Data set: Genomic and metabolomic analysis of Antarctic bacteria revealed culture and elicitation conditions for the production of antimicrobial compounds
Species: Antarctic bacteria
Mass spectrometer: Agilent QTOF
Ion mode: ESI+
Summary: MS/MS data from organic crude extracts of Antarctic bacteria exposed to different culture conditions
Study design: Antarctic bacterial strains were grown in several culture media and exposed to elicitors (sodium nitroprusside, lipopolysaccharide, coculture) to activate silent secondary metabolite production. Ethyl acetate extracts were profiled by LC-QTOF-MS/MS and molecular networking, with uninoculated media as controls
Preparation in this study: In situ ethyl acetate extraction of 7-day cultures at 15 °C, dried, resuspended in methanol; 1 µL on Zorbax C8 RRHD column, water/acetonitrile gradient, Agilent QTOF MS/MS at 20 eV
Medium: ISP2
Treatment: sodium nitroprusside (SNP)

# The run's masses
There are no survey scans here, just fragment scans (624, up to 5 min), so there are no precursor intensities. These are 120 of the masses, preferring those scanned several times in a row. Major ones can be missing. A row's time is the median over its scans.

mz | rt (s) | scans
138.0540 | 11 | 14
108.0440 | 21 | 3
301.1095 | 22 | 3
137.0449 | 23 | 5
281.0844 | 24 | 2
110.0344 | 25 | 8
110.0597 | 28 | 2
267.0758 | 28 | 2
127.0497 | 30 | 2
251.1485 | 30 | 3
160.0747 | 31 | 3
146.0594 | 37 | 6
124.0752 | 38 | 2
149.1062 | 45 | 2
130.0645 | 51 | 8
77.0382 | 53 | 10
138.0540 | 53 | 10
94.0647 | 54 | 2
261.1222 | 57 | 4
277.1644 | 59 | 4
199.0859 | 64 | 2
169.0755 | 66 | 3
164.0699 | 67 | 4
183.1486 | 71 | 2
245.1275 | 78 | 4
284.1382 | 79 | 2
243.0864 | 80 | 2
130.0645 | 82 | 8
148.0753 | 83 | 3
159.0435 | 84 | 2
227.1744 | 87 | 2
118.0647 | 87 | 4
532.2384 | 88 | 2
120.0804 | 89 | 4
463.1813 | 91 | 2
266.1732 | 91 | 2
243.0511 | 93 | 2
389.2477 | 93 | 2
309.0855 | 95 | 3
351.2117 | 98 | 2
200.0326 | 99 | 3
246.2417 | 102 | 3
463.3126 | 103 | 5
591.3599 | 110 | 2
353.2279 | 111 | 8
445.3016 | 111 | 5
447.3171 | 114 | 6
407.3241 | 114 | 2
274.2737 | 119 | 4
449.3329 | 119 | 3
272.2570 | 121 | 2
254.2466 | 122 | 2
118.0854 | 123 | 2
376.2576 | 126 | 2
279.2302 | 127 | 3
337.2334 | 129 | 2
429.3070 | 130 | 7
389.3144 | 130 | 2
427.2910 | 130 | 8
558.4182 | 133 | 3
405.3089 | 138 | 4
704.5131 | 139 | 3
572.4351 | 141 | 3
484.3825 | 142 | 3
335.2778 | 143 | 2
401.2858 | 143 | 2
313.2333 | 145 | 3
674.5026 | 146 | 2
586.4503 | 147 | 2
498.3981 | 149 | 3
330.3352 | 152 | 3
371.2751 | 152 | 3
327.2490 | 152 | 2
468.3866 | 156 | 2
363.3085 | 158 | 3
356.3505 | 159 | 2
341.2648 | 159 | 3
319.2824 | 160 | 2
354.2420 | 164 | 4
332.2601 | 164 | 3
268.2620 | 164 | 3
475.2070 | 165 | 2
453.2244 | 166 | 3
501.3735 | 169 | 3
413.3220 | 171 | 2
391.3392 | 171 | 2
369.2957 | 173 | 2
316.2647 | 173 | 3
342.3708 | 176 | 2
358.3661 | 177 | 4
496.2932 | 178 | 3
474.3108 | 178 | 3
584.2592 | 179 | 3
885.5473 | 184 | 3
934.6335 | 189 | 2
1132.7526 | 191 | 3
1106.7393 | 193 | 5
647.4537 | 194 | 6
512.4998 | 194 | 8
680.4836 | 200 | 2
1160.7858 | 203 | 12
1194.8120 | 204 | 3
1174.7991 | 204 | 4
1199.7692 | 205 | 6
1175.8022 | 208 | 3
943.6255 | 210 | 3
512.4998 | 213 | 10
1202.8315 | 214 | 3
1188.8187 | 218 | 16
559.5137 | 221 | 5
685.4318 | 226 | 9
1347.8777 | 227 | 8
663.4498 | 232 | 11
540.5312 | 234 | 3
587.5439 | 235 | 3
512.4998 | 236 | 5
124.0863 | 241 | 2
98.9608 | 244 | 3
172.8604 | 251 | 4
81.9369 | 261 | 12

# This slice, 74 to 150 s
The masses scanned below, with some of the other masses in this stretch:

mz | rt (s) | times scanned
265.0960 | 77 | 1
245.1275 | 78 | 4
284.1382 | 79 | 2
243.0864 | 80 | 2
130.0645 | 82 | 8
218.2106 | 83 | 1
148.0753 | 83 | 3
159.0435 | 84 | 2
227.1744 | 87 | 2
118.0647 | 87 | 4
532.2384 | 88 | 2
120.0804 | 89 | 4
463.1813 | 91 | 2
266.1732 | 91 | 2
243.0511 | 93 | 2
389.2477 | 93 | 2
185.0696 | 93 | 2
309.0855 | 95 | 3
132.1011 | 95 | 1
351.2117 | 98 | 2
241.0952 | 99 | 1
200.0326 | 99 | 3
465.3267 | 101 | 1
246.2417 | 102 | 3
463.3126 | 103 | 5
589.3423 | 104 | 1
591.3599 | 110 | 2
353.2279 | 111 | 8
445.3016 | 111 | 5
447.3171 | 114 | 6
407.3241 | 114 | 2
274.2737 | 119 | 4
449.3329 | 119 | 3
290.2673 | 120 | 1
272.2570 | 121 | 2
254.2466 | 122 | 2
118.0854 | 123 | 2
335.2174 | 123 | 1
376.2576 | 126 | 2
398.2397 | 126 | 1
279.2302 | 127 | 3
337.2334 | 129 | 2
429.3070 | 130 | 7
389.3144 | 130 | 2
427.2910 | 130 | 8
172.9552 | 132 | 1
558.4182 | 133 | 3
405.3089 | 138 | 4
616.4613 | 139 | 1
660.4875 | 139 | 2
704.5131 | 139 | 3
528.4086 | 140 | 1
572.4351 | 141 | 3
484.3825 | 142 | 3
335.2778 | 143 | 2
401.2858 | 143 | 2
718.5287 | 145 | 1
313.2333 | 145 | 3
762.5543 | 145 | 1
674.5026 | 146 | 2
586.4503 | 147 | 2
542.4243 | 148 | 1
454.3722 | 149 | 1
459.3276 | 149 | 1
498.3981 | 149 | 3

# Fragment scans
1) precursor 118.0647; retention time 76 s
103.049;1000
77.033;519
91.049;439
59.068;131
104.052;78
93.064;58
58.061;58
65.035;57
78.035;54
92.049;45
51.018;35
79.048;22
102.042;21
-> Best ion formula, uncertain: C8H8N+. Some main peaks are unassigned, so the spectrum may be mixed.

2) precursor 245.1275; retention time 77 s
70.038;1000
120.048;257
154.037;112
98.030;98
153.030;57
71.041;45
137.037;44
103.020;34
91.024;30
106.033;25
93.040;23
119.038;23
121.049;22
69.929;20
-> Best ion formula, uncertain: C14H17N2O2+. This scan alone may not settle the call. Some main peaks are unassigned, so the spectrum may be mixed.

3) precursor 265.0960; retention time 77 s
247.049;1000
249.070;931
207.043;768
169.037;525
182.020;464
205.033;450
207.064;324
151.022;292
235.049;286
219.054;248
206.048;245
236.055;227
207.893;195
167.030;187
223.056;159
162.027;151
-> The ion is C16H13N2O2+. This scan alone may not settle the call.

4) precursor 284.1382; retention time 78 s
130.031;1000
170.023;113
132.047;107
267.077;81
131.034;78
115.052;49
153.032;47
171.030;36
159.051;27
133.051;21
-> The ion is C16H18N3O2+. This scan alone may not settle the call.

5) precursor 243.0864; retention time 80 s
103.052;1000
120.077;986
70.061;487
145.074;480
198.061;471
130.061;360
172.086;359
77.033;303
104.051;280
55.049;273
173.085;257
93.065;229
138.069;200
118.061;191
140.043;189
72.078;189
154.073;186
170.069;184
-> Best ion formula, uncertain: C12H11N4O2+. Some main peaks are unassigned, so the spectrum may be mixed.

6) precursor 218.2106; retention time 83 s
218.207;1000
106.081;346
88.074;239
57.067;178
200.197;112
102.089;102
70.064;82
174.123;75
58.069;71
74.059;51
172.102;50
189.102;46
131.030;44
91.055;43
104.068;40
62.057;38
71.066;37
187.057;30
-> Fragments with one fitting formula: 88.074 C4H10NO+, 74.059 C3H8NO+. No formula scored well. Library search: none.

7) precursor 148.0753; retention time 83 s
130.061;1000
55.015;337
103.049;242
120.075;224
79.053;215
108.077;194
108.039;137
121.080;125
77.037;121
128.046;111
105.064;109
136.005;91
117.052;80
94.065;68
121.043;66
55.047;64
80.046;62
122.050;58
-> The ion is C9H10NO+. Some main peaks are unassigned, so the spectrum may be mixed.

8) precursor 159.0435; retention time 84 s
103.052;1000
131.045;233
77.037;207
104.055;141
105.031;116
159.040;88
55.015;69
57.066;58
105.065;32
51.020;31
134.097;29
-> C10H7O2+; most likely C10H6O2 as [M+H]+. No structure assigned. Some main peaks are unassigned, so the spectrum may be mixed.

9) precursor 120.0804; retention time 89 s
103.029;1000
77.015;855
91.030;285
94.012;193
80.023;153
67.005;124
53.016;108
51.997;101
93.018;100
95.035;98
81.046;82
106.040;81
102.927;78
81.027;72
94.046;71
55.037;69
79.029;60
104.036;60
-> Best ion formula, uncertain: C8H10N+. This scan alone may not settle the call. Some main peaks are unassigned, so the spectrum may be mixed.

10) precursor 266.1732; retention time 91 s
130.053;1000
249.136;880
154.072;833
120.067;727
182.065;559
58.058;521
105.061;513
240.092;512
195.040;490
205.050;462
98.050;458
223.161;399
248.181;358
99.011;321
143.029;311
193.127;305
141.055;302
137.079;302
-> Best ion formula, uncertain: C15H24NO3+. This scan alone may not settle the call. Some main peaks are unassigned, so the spectrum may be mixed.

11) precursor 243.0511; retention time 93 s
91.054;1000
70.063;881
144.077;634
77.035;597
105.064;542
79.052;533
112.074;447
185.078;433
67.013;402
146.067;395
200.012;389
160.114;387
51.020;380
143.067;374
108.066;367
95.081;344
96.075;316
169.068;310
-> Best ion formula, uncertain: C14H8N2NaO+. Another ion of the same compound would help confirm this. Some main peaks are unassigned, so the spectrum may be mixed.

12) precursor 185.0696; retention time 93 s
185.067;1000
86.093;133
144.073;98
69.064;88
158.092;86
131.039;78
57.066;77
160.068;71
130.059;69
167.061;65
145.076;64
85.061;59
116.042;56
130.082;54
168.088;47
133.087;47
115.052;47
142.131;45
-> Precursor loses 3 H2O to 131.039. No formula scored well. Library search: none.

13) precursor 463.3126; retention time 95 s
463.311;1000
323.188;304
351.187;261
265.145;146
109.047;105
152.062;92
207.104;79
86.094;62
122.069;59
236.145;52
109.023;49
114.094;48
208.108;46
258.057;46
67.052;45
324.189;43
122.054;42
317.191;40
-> No formula scored well. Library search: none.

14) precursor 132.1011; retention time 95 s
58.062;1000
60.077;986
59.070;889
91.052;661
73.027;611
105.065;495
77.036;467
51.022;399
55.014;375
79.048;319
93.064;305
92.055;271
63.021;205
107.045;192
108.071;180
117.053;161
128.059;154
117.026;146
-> Precursor loses C3H9N to 73.027. Fragments with one fitting formula: 73.027 C3H5O2+. No formula scored well. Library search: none.

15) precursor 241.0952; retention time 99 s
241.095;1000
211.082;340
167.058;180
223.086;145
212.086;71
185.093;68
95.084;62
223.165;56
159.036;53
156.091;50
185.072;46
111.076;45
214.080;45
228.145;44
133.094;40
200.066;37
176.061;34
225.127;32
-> Best ion formula, uncertain: C14H13N2O2+. This scan alone may not settle the call.

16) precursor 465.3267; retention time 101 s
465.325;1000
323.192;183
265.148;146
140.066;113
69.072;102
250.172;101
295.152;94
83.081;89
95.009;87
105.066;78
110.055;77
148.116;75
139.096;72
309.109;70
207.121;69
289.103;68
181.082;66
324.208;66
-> No formula scored well. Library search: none.

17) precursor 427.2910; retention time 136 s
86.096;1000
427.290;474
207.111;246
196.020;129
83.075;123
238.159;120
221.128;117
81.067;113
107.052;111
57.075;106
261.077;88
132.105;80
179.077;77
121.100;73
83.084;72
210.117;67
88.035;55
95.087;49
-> Fragments with one fitting formula: 86.096 C5H12N+, 83.084 C6H11+. Commonly read as 86.096 (leucine or isoleucine immonium), though other structures fit. No formula scored well. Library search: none.

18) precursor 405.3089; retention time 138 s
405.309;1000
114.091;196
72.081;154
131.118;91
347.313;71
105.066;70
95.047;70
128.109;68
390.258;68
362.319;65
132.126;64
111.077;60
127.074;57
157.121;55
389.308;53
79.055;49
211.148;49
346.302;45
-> Fragments with one fitting formula: 79.055 C6H7+, 72.081 C4H10N+. Candidate ion formulas, none certain: C24H41N2O3+ 0.42. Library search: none.

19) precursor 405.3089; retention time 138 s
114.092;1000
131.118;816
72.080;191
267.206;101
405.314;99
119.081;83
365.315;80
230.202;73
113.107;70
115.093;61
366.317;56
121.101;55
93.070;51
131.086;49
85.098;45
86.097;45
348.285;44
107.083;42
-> Candidate ion formulas, none certain: C24H41N2O3+ 0.63. The first would be C24H40N2O3 as [M+H]+. Assuming C24H41N2O3+: fragments: 348.285 C22H38NO2+, 267.206 C15H27N2O2+, 131.118 C6H15N2O+, 131.086 C10H11+, 121.101 C9H13+, 119.081 C4H11N2O2+, 114.092 C6H12NO+, 113.107 C6H13N2+, 93.070 C7H9+, 86.097 C5H12N+, 72.080 C4H10N+. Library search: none.

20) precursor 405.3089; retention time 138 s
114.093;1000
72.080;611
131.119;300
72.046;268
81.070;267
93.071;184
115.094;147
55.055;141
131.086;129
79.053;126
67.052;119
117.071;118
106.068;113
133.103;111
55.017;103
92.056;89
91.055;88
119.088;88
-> Candidate ion formulas, none certain: C24H41N2O3+ 0.59. The first would be C24H40N2O3 as [M+H]+. Assuming C24H41N2O3+: assigned product ions: 131.119 C6H15N2O+, 131.086 C10H11+, 117.071 C9H9+, 114.093 C6H12NO+, 93.071 C7H9+, 91.055 C7H7+, 81.070 C6H9+, 79.053 C6H7+, 72.080 C4H10N+, 72.046 C3H6NO+, 55.055 C4H7+, 55.017 C3H3O+. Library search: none.

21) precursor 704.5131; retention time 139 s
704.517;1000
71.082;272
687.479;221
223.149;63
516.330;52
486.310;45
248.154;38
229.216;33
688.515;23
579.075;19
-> Best ion formula, uncertain: C38H75NO8P+. This scan alone may not settle the call.

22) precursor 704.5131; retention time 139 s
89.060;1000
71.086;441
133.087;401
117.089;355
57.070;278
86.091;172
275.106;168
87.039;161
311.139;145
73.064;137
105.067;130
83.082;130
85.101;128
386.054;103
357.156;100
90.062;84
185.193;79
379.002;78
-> Best ion formula, uncertain: C34H74NO13+. Class: Organooxygen compounds.
Annotated peaks:
57.070 = C4H9+
71.086 = C5H11+
73.064 = C4H9O+
85.101 = C6H13+
89.060 = C4H9O2+

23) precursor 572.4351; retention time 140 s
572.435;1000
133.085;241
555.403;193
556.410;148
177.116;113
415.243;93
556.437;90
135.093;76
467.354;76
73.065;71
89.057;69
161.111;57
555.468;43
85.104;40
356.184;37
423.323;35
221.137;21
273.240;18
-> The ion is C28H62NO10+. This scan alone may not settle the call.
Annotated peaks:
73.065 = C4H9O+
133.085 = C6H13O3+
221.137 = C10H21O5+
273.240 = C16H33O3+
467.354 = C24H51O8+
555.403 = C28H59O10+
572.435 = precursor

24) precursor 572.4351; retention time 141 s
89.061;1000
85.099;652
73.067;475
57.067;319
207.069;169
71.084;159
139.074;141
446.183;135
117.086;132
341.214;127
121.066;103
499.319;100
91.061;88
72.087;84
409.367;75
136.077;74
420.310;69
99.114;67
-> C28H62NO10+; most likely C28H58O10 as [M+NH4]+. No structure assigned. Some main peaks are unassigned, so the spectrum may be mixed.

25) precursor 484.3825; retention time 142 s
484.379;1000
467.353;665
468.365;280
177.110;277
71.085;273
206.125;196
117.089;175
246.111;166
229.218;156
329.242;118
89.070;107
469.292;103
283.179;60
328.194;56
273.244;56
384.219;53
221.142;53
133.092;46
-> Best ion formula, uncertain: C24H54NO8+. This scan alone may not settle the call.

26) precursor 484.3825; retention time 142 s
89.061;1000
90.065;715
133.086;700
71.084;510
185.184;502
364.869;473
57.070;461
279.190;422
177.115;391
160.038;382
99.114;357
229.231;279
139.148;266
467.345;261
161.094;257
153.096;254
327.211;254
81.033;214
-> Best ion formula, uncertain: C24H54NO8+.

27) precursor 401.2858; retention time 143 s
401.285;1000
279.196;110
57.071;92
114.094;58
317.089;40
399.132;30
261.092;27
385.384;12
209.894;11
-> The ion is C20H42NaO6+. Another ion of the same compound would help confirm this.

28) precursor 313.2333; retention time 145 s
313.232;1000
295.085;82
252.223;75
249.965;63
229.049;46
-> The ion is C16H34NaO4+. Another ion of the same compound would help confirm this.

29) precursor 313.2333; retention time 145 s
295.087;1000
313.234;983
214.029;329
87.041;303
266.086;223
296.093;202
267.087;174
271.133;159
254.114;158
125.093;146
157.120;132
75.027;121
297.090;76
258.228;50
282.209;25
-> The ion is C16H34NaO4+. Another ion of the same compound would help confirm this.

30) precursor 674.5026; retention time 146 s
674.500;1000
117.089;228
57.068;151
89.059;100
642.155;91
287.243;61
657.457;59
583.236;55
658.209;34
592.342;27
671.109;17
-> The ion is C33H72NO12+. This scan alone may not settle the call.
Annotated peaks:
57.068 = C4H9+
89.059 = C4H9O2+
117.089 = C6H13O2+
674.500 = precursor

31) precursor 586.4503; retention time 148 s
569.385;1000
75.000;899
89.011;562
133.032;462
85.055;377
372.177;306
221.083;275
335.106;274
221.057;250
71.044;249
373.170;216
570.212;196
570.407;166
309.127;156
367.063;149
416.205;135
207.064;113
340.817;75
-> Best ion formula, uncertain: C29H64NO10+. This scan alone may not settle the call.

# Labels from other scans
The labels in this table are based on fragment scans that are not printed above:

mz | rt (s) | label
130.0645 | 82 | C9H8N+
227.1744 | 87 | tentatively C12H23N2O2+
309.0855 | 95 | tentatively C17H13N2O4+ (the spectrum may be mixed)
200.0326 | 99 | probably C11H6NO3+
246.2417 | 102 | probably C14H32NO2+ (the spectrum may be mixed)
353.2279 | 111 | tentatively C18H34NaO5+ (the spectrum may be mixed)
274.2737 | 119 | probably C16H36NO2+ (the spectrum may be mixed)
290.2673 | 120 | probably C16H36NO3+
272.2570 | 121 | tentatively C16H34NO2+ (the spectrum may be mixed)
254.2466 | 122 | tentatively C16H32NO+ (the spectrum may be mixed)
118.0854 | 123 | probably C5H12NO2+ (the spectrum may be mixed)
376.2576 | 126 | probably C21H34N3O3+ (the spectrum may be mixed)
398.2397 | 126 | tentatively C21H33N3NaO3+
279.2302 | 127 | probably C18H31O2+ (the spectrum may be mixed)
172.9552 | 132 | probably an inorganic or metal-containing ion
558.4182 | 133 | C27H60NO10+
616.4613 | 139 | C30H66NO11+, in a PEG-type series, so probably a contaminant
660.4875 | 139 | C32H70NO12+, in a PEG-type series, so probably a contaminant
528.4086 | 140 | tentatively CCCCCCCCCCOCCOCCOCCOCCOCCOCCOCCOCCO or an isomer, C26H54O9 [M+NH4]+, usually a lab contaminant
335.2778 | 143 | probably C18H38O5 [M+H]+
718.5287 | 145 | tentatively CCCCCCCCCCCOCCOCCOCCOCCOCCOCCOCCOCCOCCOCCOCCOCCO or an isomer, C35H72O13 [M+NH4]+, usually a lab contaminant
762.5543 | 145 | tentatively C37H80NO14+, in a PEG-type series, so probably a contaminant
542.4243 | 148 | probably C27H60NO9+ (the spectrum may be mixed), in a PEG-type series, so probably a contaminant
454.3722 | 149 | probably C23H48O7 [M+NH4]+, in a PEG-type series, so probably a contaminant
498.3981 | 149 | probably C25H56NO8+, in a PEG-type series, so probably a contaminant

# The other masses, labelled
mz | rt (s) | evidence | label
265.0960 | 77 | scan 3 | probably C16H13N2O2+
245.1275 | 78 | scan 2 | tentatively C14H17N2O2+ (the spectrum may be mixed)
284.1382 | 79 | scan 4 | probably C16H18N3O2+
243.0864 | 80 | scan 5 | tentatively C12H11N4O2+ (the spectrum may be mixed)
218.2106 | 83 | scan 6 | no label
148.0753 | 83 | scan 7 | probably C9H10NO+ (the spectrum may be mixed)
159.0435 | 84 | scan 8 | probably C10H6O2 [M+H]+ (the spectrum may be mixed)
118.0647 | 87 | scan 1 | tentatively C8H8N+ (the spectrum may be mixed)
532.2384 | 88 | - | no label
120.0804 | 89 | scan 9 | tentatively C8H10N+ (the spectrum may be mixed)
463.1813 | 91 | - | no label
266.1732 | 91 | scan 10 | tentatively C15H24NO3+ (the spectrum may be mixed)
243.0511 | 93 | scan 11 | tentatively C14H8N2NaO+ (the spectrum may be mixed)
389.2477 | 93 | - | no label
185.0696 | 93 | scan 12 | no label
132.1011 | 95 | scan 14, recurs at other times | no label (perhaps background, or a peak's tail)
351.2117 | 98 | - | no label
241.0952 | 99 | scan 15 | tentatively C14H13N2O2+
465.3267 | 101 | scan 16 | no label
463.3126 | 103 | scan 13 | no label
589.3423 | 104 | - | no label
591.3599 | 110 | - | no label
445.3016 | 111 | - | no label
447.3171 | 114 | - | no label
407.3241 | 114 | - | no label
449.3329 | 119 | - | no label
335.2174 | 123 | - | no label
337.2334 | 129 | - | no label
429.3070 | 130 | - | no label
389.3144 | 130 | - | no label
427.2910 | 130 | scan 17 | no label
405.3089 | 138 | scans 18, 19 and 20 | no label
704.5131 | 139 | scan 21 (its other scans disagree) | tentatively C38H75NO8P+, in a PEG-type series, so probably a contaminant
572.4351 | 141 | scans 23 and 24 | probably C28H58O10 [M+NH4]+ (the spectrum may be mixed), in a PEG-type series, so probably a contaminant
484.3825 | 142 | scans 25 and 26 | tentatively C24H54NO8+, in a PEG-type series, so probably a contaminant
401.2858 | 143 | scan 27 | probably C20H42NaO6+
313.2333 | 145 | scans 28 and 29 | probably C16H34NaO4+
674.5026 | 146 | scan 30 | probably C33H72NO12+, in a PEG-type series, so probably a contaminant
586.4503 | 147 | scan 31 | tentatively C29H64NO10+, in a PEG-type series, so probably a contaminant
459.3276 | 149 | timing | probably [M+Na]+ of the molecule that gives 454.3722 (C23H48O7), in a PEG-type series, so probably a contaminant

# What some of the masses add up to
- At 149 s, 2 masses probably come from one molecule, C23H48O7, in a PEG-type series, so probably a contaminant: 454.3722 [M+NH4]+ and 459.3276 [M+Na]+.